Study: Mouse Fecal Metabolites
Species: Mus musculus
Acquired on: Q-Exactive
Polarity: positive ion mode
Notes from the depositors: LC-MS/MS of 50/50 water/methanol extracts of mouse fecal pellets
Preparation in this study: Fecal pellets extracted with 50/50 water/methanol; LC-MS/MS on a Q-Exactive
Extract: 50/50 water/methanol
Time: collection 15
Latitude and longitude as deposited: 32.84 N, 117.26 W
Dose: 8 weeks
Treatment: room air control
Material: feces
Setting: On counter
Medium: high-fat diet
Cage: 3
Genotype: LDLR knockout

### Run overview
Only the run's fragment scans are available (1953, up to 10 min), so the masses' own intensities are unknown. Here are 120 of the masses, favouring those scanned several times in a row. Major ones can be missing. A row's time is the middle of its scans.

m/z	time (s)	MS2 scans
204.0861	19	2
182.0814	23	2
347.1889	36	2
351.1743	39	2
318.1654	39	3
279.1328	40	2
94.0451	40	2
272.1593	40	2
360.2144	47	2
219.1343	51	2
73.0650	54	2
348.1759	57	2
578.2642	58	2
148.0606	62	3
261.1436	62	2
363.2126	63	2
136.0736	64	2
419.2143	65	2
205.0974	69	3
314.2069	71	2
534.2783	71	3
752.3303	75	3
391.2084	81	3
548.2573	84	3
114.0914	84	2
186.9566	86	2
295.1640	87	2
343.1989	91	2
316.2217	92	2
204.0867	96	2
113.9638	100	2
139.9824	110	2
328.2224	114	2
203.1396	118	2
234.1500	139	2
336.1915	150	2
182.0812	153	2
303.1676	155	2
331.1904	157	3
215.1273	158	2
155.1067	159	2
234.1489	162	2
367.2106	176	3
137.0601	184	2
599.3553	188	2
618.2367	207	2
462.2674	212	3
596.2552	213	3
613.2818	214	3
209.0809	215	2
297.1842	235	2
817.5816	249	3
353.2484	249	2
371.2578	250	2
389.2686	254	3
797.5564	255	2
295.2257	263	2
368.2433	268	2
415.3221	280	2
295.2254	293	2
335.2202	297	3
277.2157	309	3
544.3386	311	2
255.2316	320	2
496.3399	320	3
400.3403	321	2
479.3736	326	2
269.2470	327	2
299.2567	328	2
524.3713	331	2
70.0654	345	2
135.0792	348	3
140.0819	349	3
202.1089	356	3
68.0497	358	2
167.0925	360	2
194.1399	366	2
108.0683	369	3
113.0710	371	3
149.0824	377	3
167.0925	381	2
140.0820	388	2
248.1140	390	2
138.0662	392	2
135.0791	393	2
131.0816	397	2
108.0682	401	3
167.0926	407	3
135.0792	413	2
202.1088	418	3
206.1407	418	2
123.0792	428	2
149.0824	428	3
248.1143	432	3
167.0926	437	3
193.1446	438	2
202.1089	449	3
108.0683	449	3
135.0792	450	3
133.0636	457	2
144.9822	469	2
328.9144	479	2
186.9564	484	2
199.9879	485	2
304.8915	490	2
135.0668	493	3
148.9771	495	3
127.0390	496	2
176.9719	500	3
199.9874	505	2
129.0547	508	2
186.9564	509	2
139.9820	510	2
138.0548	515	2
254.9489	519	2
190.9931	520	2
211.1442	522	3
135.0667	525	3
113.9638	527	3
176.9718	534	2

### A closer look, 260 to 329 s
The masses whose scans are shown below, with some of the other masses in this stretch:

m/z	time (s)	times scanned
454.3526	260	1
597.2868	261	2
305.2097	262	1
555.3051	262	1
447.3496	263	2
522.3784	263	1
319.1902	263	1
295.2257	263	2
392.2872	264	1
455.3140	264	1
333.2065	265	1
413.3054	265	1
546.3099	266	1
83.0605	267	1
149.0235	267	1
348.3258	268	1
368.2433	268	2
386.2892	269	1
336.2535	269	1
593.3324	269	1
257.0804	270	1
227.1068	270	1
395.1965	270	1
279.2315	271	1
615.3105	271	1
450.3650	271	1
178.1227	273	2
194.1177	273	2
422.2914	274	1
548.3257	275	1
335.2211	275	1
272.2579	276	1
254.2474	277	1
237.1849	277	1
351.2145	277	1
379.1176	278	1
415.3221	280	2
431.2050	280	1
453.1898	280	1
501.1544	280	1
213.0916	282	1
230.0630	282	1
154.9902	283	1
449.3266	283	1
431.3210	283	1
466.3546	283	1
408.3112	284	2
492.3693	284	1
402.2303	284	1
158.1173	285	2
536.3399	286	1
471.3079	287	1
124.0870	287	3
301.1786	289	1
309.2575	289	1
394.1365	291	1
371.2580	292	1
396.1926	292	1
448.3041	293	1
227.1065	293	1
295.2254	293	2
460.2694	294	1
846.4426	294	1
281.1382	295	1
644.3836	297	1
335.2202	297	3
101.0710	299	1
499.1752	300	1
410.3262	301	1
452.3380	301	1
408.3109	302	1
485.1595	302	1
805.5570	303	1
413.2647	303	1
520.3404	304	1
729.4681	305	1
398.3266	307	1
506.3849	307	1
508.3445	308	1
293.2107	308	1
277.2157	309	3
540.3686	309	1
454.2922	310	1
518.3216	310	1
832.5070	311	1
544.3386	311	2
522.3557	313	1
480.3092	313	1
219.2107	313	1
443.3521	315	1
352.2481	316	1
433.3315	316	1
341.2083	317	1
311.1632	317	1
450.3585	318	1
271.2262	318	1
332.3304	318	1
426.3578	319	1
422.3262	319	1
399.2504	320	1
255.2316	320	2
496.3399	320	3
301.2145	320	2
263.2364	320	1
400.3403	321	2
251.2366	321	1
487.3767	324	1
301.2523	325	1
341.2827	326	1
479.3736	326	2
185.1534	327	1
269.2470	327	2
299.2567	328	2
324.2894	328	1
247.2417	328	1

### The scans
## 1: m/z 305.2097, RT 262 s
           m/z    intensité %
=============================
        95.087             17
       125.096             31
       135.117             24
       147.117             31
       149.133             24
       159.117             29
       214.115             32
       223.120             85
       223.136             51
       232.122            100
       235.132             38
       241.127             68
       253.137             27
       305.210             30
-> Ion formula C19H29O3+; adduct and structure open. This scan alone may not settle the call. Some main peaks are unassigned, so the spectrum may be mixed.

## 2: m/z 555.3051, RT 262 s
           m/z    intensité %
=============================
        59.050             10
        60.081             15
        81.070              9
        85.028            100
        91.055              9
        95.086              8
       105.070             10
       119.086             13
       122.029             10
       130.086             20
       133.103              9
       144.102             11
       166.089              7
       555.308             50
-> Low-mass fragments fit 119.086 C9H11+, 105.070 C8H9+, 95.086 C7H11+, 91.055 C7H7+, 85.028 C4H5O2+, 81.070 C6H9+, 60.081 C3H10N+, 59.050 C3H7O+. Possible markers: 85.028 (the acylcarnitine marker).

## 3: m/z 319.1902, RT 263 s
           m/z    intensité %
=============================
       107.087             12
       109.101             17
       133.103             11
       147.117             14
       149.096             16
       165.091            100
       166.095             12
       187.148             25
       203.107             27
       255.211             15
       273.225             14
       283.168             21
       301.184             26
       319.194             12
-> Likely formula C19H26O4 ([M+H]+, ion C19H27O4+).
Peak formulas, by exact mass:
  107.087 = C8H11+
  109.101 = C8H13+
  147.117 = C11H15+
  149.096 = C10H13O+
  165.091 = C10H13O2+
  187.148 = C14H19+
  203.107 = C13H15O2+
  283.168 = C19H23O2+
  319.194 = precursor
Possible structures for C19H26O4 [M+H]+ (probability):
  Cc1c(C)c2c(c(C)c1O)C=CC(C)(CCCC(C)C(=O)O)O2 (in silico): 0.12
  none of these: 0.88

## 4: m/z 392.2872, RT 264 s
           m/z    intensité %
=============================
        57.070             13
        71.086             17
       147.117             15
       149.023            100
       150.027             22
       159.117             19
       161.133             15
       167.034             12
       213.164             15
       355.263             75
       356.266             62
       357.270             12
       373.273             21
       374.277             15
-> Ion formula C24H39O4+; adduct and structure open. The selected precursor is its M+1 isotope peak.

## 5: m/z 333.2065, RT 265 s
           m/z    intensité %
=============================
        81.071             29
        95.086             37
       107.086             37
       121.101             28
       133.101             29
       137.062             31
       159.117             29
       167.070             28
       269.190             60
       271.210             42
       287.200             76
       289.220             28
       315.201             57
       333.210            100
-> Neutral losses: CH2O2 to 287.200, CH2O2 + H2O to 269.190. Low-mass fragments fit 159.117 C12H15+, 133.101 C10H13+, 121.101 C9H13+, 107.086 C8H11+, 95.086 C7H11+, 81.071 C6H9+.

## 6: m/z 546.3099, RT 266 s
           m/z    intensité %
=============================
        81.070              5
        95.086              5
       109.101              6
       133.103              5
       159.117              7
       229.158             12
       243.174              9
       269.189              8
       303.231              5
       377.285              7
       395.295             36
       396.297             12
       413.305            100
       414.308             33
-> Tentative composition C27H48NO8S+.

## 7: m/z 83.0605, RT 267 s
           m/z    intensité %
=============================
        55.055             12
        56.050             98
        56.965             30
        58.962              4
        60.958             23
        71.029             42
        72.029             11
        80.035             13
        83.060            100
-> Ion formula C4H7N2+; adduct and structure open. This scan alone may not settle the call.

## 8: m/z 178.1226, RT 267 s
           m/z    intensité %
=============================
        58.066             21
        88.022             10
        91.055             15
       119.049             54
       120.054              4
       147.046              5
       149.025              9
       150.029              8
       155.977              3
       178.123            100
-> Likely formula C11H16NO ([M]+, ion C11H16NO+). This scan alone may not settle the call.
Peak formulas, by exact mass:
  58.066 = C3H8N+
  91.055 = C7H7+
  119.049 = C8H7O+
  178.123 = precursor
Possible structures for C11H16NO [M]+ (probability):
  (2-formylphenyl)methyl-trimethylazanium, C[N+](C)(C)Cc1ccccc1C=O: 0.29
  (3-formylphenyl)methyl-trimethylazanium, C[N+](C)(C)Cc1cccc(C=O)c1: 0.23
  trimethyl(phenacyl)azanium, C[N+](C)(C)CC(=O)c1ccccc1: 0.08
  none of these: 0.40

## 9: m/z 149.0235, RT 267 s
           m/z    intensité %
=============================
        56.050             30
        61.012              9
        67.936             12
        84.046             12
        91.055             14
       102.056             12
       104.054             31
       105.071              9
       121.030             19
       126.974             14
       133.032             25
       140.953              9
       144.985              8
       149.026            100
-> No annotation.

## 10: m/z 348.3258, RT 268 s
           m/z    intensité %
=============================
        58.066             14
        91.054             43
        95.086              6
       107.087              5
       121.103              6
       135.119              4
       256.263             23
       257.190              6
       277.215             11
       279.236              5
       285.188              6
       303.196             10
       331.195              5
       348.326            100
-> Likely formula C23H42NO ([M]+, ion C23H42NO+). Likely class: Benzene and substituted derivatives.
Peak formulas, by exact mass:
  58.066 = C3H8N+
  91.054 = C7H7+
  95.086 = C7H11+
  107.087 = C8H11+
  256.263 = C16H34NO+
  348.326 = precursor
Possible structures for C23H42NO [M]+ (probability):
  C[N+](C)(CCCCCCCCCCCCCCO)Cc1ccccc1 (in silico): 0.17
  none of these: 0.83

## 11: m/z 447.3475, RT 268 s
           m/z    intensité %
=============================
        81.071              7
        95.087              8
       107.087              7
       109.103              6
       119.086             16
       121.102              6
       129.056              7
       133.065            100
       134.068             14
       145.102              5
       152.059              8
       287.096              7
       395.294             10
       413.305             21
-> Tentative composition C28H47O4+. This scan alone may not settle the call.
Peak formulas, by exact mass:
  81.071 = C6H9+
  95.087 = C7H11+
  119.086 = C9H11+
  133.065 = C9H9O+
  395.294 = C27H39O2+
  413.305 = C27H41O3+

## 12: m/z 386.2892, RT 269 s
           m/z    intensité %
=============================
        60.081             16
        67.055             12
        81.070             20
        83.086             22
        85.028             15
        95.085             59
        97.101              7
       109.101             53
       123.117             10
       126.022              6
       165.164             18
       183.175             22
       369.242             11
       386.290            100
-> Likely formula C21H39NO5 ([M+H]+, ion C21H40NO5+).
Peak formulas, by exact mass:
  60.081 = C3H10N+
  67.055 = C5H7+
  81.070 = C6H9+
  83.086 = C6H11+
  85.028 = C4H5O2+
  95.085 = C7H11+
  97.101 = C7H13+
  109.101 = C8H13+
  123.117 = C9H15+
  165.164 = C12H21+
  183.175 = C12H23O+
  386.290 = precursor

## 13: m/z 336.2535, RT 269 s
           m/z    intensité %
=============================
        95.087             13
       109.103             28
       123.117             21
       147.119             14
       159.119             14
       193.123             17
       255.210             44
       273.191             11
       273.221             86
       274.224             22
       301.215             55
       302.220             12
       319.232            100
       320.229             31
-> Likely formula C20H30O3 ([M+NH4]+, ion C20H34NO3+). This scan alone may not settle the call.
Peak formulas, by exact mass:
  95.087 = C7H11+
  123.117 = C9H15+
  193.123 = C12H17O2+
  255.210 = C19H27+
  273.221 = C19H29O+
  301.215 = C20H29O2+
Possible structures for C20H30O3 [M+NH4]+ (probability):
  Steviol, C=C1CC23CCC4C(C)(C(=O)O)CCCC4(C)C2CCC1(O)C3: 0.25
  Isosteviol, CC12CCC3C(CCC4C(C)(C(=O)O)CCCC34C)(CC1=O)C2: 0.18
  7alpha-Hydroxykaur-16-en-19-oic acid, C=C1CC23CC1CCC2C1(C)CCCC(C)(C(=O)O)C1CC3O: 0.12
  (Ent-7alpha)-7-Hydroxy-8(14),15-pimaradien-19-oic acid, C=CC1(C)C=C2C(O)CC3C(C)(C(=O)O)CCCC3(C)C2CC1: 0.09
  none of these: 0.36

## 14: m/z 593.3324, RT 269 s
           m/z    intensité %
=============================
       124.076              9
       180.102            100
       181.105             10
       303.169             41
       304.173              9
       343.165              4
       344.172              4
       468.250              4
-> [M+H]+ of C33H44N4O6; best candidate, uncertain: Urobilinogen, CCC1=C(C)C(Cc2[nH]c(Cc3[nH]c(CC4NC(=O)C(C)=C4CC)c(C)c3CCC(=O)O)c(CCC(=O)O)c2C)NC1=O. Likely class: Tetrapyrroles and derivatives.
Peak formulas, by exact mass:
  124.076 = C7H10NO+
  180.102 = C10H14NO2+
  303.169 = C17H23N2O3+
Possible structures for C33H44N4O6 [M+H]+ (probability):
  Urobilinogen, CCC1=C(C)C(Cc2[nH]c(Cc3[nH]c(CC4NC(=O)C(C)=C4CC)c(C)c3CCC(=O)O)c(CCC(=O)O)c2C)NC1=O: 0.65
  CCC1=C(C)C(Cc2[nH]c(Cc3[nH]c(CC4NC(=O)C(CC)=C4C)c(C)c3CCC(=O)O)c(CCC(=O)O)c2C)NC1=O: 0.06
  none of these: 0.29

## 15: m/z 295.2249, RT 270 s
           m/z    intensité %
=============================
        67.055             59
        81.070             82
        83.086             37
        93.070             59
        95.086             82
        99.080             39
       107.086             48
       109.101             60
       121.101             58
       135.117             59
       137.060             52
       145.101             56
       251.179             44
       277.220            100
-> Tentative composition C18H31O3+.
Peak formulas, by exact mass:
  67.055 = C5H7+
  81.070 = C6H9+
  83.086 = C6H11+
  93.070 = C7H9+
  95.086 = C7H11+
  99.080 = C6H11O+
  107.086 = C8H11+
  109.101 = C8H13+
  121.101 = C9H13+
  135.117 = C10H15+
  137.060 = C8H9O2+
  145.101 = C11H13+

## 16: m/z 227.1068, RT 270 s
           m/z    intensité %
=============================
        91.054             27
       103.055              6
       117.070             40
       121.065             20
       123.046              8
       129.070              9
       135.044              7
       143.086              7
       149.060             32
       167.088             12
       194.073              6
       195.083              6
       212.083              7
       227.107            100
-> [M+H]+ of C15H14O2; best candidate, uncertain: Pinosylvin methyl ether, COc1cc(O)cc(C=Cc2ccccc2)c1. Likely class: Stilbenes.
Peak formulas, by exact mass:
  91.054 = C7H7+
  103.055 = C8H7+
  117.070 = C9H9+
  121.065 = C8H9O+
  129.070 = C10H9+
  135.044 = C8H7O2+
  143.086 = C11H11+
  149.060 = C9H9O2+
  194.073 = C14H10O+•
  212.083 = C14H12O2+•
  227.107 = precursor
Possible structures for C15H14O2 [M+H]+ (probability):
  Pinosylvin methyl ether, COc1cc(O)cc(C=Cc2ccccc2)c1: 0.65
  C=C1C(OC)=CC(=O)C1C=Cc1ccccc1: 0.04
  5-methoxy-2-[(E)-2-phenylethenyl]phenol, COc1ccc(C=Cc2ccccc2)c(O)c1: 0.03
  none of these: 0.28

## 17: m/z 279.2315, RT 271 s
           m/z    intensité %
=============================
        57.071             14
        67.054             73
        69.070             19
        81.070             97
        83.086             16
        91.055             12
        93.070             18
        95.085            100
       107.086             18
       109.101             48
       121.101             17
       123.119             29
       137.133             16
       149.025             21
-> Tentative composition C16H32NaO2+. Another ion of the same compound would help confirm this.
Peak formulas, by exact mass:
  57.071 = C4H9+
  67.054 = C5H7+
  69.070 = C5H9+
  81.070 = C6H9+
  83.086 = C6H11+
  93.070 = C7H9+
  95.085 = C7H11+
  107.086 = C8H11+
  109.101 = C8H13+
  121.101 = C9H13+
  137.133 = C10H17+

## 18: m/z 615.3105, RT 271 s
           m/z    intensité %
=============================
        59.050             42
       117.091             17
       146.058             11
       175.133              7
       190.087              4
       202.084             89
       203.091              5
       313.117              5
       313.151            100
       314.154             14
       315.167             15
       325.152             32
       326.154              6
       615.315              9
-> Elutes with scan 14, and the two masses fit one molecule, C33H44N4O6, as [M+H]+ there and [M+Na]+ here. [M+Na]+ of C33H44N4O6; best candidate, uncertain: Urobilinogen, CCC1=C(C)C(Cc2[nH]c(Cc3[nH]c(CC4NC(=O)C(C)=C4CC)c(C)c3CCC(=O)O)c(CCC(=O)O)c2C)NC1=O. Likely class: Tetrapyrroles and derivatives.
Peak formulas, by exact mass:
  59.050 = C3H7O+
  117.091 = C6H13O2+
  146.058 = C7H9NNaO+
  175.133 = C9H19O3+
  190.087 = C11H12NO2+
  202.084 = C10H13NNaO2+
  615.315 = precursor
Possible structures for C33H44N4O6 [M+Na]+ (probability):
  Urobilinogen, CCC1=C(C)C(Cc2[nH]c(Cc3[nH]c(CC4NC(=O)C(C)=C4CC)c(C)c3CCC(=O)O)c(CCC(=O)O)c2C)NC1=O: 0.54
  CCC1=C(C)C(Cc2[nH]c(Cc3[nH]c(CC4NC(=O)C(CC)=C4C)c(C)c3CCC(=O)O)c(CCC(=O)O)c2C)NC1=O: 0.16
  none of these: 0.30

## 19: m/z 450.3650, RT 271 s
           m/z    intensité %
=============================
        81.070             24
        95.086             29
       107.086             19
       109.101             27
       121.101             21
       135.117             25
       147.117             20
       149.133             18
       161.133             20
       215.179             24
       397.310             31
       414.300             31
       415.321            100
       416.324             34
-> Low-mass fragments fit 161.133 C12H17+, 149.133 C11H17+, 147.117 C11H15+, 135.117 C10H15+, 121.101 C9H13+, 109.101 C8H13+, 107.086 C8H11+, 95.086 C7H11+, 81.070 C6H9+.

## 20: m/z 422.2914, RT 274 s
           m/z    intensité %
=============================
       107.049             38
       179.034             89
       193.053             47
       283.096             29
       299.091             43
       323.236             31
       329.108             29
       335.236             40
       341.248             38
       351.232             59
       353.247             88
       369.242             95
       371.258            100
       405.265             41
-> Tentative composition C24H40NO5+.

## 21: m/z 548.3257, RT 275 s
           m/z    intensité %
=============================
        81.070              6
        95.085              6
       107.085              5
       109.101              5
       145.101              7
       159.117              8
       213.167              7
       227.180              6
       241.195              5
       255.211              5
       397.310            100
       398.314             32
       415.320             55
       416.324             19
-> Likely formula C27H46O8S ([M+NH4]+, ion C27H50NO8S+).

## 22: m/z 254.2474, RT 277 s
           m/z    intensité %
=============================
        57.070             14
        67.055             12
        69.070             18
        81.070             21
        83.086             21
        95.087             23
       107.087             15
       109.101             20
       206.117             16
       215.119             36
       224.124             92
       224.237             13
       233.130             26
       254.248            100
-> Ion formula C16H32NO+; adduct and structure open. This scan alone may not settle the call.

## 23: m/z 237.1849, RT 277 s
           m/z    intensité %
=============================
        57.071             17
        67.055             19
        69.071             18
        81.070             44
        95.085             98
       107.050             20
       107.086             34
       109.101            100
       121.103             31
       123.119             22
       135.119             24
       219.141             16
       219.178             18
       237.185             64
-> Likely formula C15H24O2 ([M+H]+, ion C15H25O2+).
Peak formulas, by exact mass:
  57.071 = C4H9+
  67.055 = C5H7+
  69.071 = C5H9+
  81.070 = C6H9+
  95.085 = C7H11+
  107.086 = C8H11+
  109.101 = C8H13+
  237.185 = precursor

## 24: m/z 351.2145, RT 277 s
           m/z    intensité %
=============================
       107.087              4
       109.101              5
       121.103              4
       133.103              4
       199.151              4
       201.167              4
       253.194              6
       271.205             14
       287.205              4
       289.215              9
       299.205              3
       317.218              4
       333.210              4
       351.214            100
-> Ion formula C20H31O5+; adduct and structure open. This scan alone may not settle the call.

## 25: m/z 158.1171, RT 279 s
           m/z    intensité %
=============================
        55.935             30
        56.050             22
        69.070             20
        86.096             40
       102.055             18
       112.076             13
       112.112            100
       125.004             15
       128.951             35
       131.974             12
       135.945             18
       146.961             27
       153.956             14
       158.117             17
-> Likely formula C8H15NO2 ([M+H]+, ion C8H16NO2+).
Peak formulas, by exact mass:
  56.050 = C3H6N+
  69.070 = C5H9+
  86.096 = C5H12N+
  102.055 = C4H8NO2+
  112.076 = C6H10NO+
  112.112 = C7H14N+
  158.117 = precursor

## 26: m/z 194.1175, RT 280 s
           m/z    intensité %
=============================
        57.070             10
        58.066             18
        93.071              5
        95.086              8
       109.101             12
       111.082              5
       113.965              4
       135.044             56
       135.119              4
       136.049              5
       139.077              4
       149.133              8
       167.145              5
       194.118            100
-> Likely formula C11H16NO2 ([M]+, ion C11H16NO2+).
Peak formulas, by exact mass:
  57.070 = C4H9+
  58.066 = C3H8N+
  93.071 = C7H9+
  95.086 = C7H11+
  109.101 = C8H13+
  135.044 = C8H7O2+
  194.118 = precursor
Possible structures for C11H16NO2 [M]+ (probability):
  (4-carboxyphenyl)methyl-trimethylazanium, C[N+](C)(C)Cc1ccc(C(=O)O)cc1: 0.46
  none of these: 0.54

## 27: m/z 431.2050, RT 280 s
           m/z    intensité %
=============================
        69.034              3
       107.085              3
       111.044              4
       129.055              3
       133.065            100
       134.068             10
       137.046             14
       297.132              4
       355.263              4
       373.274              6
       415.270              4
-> Tentative composition C24H31O7+. This scan alone may not settle the call.
Peak formulas, by exact mass:
  133.065 = C9H9O+

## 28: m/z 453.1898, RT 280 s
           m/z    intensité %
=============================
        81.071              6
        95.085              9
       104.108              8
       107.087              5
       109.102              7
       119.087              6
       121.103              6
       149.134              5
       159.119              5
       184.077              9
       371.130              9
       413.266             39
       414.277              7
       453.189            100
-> Tentative composition C24H30NaO7+. Another ion of the same compound would help confirm this.

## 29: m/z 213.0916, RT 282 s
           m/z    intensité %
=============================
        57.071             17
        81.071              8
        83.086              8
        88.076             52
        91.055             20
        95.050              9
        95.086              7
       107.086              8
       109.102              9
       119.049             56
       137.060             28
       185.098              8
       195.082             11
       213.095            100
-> Neutral losses: H2O to 195.082. Low-mass fragments fit 109.102 C8H13+, 107.086 C8H11+, 95.050 C6H7O+, 91.055 C7H7+, 88.076 C4H10NO+, 81.071 C6H9+, 57.071 C4H9+. Possible markers: 91.055 (benzyl or tropylium).

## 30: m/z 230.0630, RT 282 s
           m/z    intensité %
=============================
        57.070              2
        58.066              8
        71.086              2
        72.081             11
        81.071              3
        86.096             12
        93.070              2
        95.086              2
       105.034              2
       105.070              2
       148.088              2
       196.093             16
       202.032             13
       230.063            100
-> Tentative composition C13H12NOS+. This scan alone may not settle the call.

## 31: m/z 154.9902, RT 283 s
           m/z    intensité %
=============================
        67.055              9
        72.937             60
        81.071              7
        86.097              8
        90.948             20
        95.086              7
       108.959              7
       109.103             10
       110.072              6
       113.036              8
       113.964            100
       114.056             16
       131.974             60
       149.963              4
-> Reads as inorganic or metal-containing ion.

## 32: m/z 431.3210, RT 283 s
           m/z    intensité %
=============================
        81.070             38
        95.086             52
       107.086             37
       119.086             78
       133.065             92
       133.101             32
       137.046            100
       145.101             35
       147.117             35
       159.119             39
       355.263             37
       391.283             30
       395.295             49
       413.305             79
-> Low-mass fragments fit 147.117 C11H15+, 145.101 C11H13+, 133.101 C10H13+, 119.086 C9H11+, 107.086 C8H11+, 95.086 C7H11+, 81.070 C6H9+.

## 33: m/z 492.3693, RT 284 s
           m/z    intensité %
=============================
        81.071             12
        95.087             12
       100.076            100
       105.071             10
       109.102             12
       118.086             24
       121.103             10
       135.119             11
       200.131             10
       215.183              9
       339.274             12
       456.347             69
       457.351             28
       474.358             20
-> [M+H]+ of C29H49NO5; probably Val-DCA, CC(C)C(NC(=O)CCC(C)C1CCC2C3CCC4CC(O)CCC4(C)C3CC(O)C12C)C(=O)O or a near isomer. Likely class: Steroids and steroid derivatives.
Peak formulas, by exact mass:
  81.071 = C6H9+
  95.087 = C7H11+
  100.076 = C5H10NO+
  109.102 = C8H13+
  118.086 = C5H12NO2+
  456.347 = C29H46NO3+
  474.358 = C29H48NO4+

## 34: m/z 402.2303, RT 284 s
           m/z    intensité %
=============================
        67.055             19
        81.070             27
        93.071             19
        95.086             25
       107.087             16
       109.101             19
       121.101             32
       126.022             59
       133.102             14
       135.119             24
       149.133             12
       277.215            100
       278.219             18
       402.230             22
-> A weak lead: FA 18:3;O amide of taurine, C20H35NO5S, [M+H]+.
Peak formulas, by exact mass:
  67.055 = C5H7+
  81.070 = C6H9+
  93.071 = C7H9+
  95.086 = C7H11+
  109.101 = C8H13+
  121.101 = C9H13+
  126.022 = C2H8NO3S+
  133.102 = C10H13+
  149.133 = C11H17+
  277.215 = C18H29O2+
  402.230 = precursor

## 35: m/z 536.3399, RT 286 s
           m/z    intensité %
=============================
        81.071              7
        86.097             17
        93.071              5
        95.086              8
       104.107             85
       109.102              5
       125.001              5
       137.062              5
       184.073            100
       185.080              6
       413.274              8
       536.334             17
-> Low-mass fragments fit 109.102 C8H13+, 104.107 C5H14NO+, 95.086 C7H11+, 93.071 C7H9+, 86.097 C5H12N+, 81.071 C6H9+. Possible markers: 104.107 (choline).

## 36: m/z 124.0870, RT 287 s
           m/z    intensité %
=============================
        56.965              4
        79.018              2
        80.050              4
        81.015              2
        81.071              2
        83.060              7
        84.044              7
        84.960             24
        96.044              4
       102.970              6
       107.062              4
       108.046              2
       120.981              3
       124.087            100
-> Tentative composition C6H10N3+. Another ion of the same compound would help confirm this.

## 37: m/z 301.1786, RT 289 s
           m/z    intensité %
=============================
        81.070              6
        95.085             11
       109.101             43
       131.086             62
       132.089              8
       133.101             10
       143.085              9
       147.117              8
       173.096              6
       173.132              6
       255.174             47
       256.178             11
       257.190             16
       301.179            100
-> [M+H]+ of C19H24O3; a weak lead is Angustanoic acid G, CC(=O)c1ccc2c(c1)CCC1C(C)(C(=O)O)CCCC21C or something close to it. Likely class: Prenol lipids.
Peak formulas, by exact mass:
  81.070 = C6H9+
  95.085 = C7H11+
  109.101 = C8H13+
  131.086 = C10H11+
  133.101 = C10H13+
  143.085 = C11H11+
  147.117 = C11H15+
  173.096 = C12H13O+
  173.132 = C13H17+
  255.174 = C18H23O+
  257.190 = C18H25O+
  301.179 = precursor
Possible structures for C19H24O3 [M+H]+ (probability):
  Angustanoic acid G, CC(=O)c1ccc2c(c1)CCC1C(C)(C(=O)O)CCCC21C: 0.34
  none of these: 0.66

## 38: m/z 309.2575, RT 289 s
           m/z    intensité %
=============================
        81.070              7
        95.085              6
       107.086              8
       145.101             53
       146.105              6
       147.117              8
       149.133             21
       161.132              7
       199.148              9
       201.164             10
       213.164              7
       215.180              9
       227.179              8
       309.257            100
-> Tentative composition C23H33+. Possibly formed in the source.
Peak formulas, by exact mass:
  81.070 = C6H9+
  95.085 = C7H11+
  107.086 = C8H11+
  145.101 = C11H13+
  147.117 = C11H15+
  149.133 = C11H17+
  161.132 = C12H17+
  199.148 = C15H19+
  201.164 = C15H21+
  213.164 = C16H21+
  215.180 = C16H23+
  227.179 = C17H23+
  309.257 = precursor

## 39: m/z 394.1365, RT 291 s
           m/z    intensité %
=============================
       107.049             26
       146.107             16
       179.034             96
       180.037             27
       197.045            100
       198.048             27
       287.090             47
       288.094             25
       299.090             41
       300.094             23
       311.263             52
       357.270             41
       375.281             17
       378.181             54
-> Ion formula C23H21O6+; adduct and structure open. The selected precursor is its M+1 isotope peak.

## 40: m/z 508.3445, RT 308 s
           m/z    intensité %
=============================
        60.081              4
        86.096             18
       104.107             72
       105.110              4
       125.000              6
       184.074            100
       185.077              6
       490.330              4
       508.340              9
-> Low-mass fragments fit 104.107 C5H14NO+, 86.096 C5H12N+. Possible markers: 104.107 (choline).

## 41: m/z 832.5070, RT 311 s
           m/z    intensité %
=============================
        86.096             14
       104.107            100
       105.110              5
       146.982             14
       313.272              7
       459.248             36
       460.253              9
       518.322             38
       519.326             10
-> Low-mass fragments fit 104.107 C5H14NO+, 86.096 C5H12N+. Possible markers: 104.107 (choline).

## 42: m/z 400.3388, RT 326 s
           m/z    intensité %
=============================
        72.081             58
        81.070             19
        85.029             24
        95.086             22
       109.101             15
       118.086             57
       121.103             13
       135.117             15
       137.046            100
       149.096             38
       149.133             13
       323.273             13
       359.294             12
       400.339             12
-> Ion formula C23H46NO4+; adduct and structure open. Likely class: Carboxylic acids and derivatives.
Peak formulas, by exact mass:
  72.081 = C4H10N+
  81.070 = C6H9+
  85.029 = C4H5O2+
  95.086 = C7H11+
  109.101 = C8H13+
  118.086 = C5H12NO2+
  135.117 = C10H15+
  149.096 = C10H13O+
  149.133 = C11H17+
  400.339 = precursor

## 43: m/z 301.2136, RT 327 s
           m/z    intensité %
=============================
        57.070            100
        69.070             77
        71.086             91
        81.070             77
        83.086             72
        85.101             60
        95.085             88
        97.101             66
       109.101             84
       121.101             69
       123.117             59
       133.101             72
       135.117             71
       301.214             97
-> Tentative composition C18H30NaO2+.
Peak formulas, by exact mass:
  57.070 = C4H9+
  69.070 = C5H9+
  71.086 = C5H11+
  81.070 = C6H9+
  83.086 = C6H11+
  85.101 = C6H13+
  95.085 = C7H11+
  97.101 = C7H13+
  109.101 = C8H13+
  121.101 = C9H13+
  123.117 = C9H15+
  133.101 = C10H13+
  135.117 = C10H15+
  301.214 = precursor

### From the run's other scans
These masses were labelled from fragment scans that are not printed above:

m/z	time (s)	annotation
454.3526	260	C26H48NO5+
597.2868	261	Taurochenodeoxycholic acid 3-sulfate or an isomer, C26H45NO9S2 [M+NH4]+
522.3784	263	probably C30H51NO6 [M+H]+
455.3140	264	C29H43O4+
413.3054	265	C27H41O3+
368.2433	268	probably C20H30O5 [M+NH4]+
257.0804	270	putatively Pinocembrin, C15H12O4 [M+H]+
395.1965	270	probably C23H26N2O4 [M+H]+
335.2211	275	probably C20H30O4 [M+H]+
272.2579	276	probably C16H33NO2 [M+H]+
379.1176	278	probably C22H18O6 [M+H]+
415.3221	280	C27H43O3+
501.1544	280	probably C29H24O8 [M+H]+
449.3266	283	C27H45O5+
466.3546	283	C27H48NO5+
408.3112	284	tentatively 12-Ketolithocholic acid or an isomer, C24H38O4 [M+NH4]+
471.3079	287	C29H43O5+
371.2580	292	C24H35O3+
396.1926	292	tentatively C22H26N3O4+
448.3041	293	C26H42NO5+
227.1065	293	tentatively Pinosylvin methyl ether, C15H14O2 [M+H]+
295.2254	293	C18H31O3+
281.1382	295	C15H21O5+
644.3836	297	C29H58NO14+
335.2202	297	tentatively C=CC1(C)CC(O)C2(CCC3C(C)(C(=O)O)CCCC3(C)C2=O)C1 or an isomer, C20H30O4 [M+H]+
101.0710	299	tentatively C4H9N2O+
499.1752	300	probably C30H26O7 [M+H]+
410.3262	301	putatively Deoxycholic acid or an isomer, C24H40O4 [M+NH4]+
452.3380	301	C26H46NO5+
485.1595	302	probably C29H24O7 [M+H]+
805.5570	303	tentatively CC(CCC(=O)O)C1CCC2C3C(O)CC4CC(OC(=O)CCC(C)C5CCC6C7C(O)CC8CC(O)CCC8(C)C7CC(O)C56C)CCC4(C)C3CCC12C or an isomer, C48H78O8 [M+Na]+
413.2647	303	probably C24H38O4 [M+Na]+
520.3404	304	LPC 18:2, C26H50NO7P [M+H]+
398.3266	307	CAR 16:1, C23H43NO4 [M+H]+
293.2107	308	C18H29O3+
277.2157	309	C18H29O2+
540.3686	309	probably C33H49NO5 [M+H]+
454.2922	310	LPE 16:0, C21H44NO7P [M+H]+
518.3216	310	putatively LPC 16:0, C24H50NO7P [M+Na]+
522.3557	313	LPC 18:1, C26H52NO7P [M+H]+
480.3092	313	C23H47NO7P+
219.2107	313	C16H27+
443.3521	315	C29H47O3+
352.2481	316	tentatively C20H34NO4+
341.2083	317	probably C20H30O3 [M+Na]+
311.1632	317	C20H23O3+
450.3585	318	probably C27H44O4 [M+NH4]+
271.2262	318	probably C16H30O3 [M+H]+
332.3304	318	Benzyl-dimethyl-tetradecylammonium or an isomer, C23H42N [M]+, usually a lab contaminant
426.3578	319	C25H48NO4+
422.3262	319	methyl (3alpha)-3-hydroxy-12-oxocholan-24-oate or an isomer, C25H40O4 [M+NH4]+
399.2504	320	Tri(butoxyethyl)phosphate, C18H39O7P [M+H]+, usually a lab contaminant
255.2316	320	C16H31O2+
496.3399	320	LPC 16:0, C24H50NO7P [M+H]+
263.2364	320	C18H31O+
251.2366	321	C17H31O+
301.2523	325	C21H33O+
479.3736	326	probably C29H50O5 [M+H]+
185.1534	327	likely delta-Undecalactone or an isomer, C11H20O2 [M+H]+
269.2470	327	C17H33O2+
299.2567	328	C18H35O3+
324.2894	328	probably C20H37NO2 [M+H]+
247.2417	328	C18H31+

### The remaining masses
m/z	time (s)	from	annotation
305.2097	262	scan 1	probably C19H29O3+ (the spectrum may be mixed)
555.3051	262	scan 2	no label
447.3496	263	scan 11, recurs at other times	tentatively C28H47O4+ (perhaps background, or a peak's tail)
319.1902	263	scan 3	probably C19H26O4 [M+H]+
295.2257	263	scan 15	tentatively C18H31O3+
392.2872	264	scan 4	perhaps an isotope peak of C24H39O4+
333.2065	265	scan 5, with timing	probably [M+H-H2O]+ of the molecule that gives 368.2433 (C20H30O5)
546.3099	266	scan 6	tentatively C27H48NO8S+
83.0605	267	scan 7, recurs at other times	probably C4H7N2+ (perhaps background, or a peak's tail)
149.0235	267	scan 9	no label
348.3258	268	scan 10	probably C23H42NO [M]+
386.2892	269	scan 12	probably C21H39NO5 [M+H]+
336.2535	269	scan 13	probably C20H30O3 [M+NH4]+
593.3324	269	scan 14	tentatively Urobilinogen, C33H44N4O6 [M+H]+
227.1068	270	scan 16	tentatively Pinosylvin methyl ether, C15H14O2 [M+H]+
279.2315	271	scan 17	tentatively C16H32NaO2+
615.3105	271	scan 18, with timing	probably [M+Na]+ of the molecule that gives 593.3324 (tentatively Urobilinogen)
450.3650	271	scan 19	no label
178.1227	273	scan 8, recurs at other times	probably C11H16NO [M]+ (perhaps background, or a peak's tail)
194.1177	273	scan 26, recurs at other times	probably C11H16NO2 [M]+ (perhaps background, or a peak's tail)
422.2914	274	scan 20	tentatively C24H40NO5+
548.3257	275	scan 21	probably C27H46O8S [M+NH4]+
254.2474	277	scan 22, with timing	probably [M+H-H2O]+ of the molecule that gives 272.2579 (C16H33NO2)
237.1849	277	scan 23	probably C15H24O2 [M+H]+
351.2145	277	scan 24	probably C20H31O5+
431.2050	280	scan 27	tentatively C24H31O7+
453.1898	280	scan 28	tentatively C24H30NaO7+
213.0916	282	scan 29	no label
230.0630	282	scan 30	tentatively C13H12NOS+
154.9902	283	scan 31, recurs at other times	probably an inorganic or metal-containing ion (perhaps background, or a peak's tail)
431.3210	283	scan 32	no label
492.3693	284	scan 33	likely Val-DCA or an isomer, C29H49NO5 [M+H]+
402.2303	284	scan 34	tentatively FA 18:3;O amide of taurine, C20H35NO5S [M+H]+
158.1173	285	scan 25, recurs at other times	probably C8H15NO2 [M+H]+ (perhaps background, or a peak's tail)
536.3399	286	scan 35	no label
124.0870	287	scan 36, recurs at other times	tentatively C6H10N3+ (perhaps background, or a peak's tail)
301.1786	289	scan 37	tentatively Angustanoic acid G or an isomer, C19H24O3 [M+H]+
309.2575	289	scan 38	tentatively C23H33+
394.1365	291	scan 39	perhaps an isotope peak of C23H21O6+
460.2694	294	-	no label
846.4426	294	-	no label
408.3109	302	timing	probably [M+NH4]+ of the molecule that gives 413.2647 (C24H38O4)
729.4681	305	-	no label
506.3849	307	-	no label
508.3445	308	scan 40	no label
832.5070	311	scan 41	no label
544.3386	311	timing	probably [M+Na]+ of the molecule that gives 522.3557 (LPC 18:1)
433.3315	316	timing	probably [M+H]+ of the molecule that gives 450.3585 (C27H44O4)
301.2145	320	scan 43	tentatively C18H30NaO2+
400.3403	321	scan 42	C23H46NO4+
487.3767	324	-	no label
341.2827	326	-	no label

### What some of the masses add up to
- At 268 s, 2 masses probably come from one molecule, C20H30O5: 368.2433 [M+NH4]+ and 333.2065 [M+H-H2O]+.
- At 269 s, 2 masses probably come from one molecule, tentatively Urobilinogen (C33H44N4O6): 593.3324 [M+H]+ and 615.3105 [M+Na]+.
- At 276 s, 2 masses probably come from one molecule, C16H33NO2: 272.2579 [M+H]+ and 254.2474 [M+H-H2O]+.
- At 303 s, 2 masses probably come from one molecule, C24H38O4: 413.2647 [M+Na]+ and 408.3109 [M+NH4]+.
- At 313 s, 2 masses probably come from one molecule, LPC 18:1 (C26H52NO7P): 522.3557 [M+H]+ and 544.3386 [M+Na]+.
- At 318 s, 2 masses probably come from one molecule, C27H44O4: 450.3585 [M+NH4]+ and 433.3315 [M+H]+.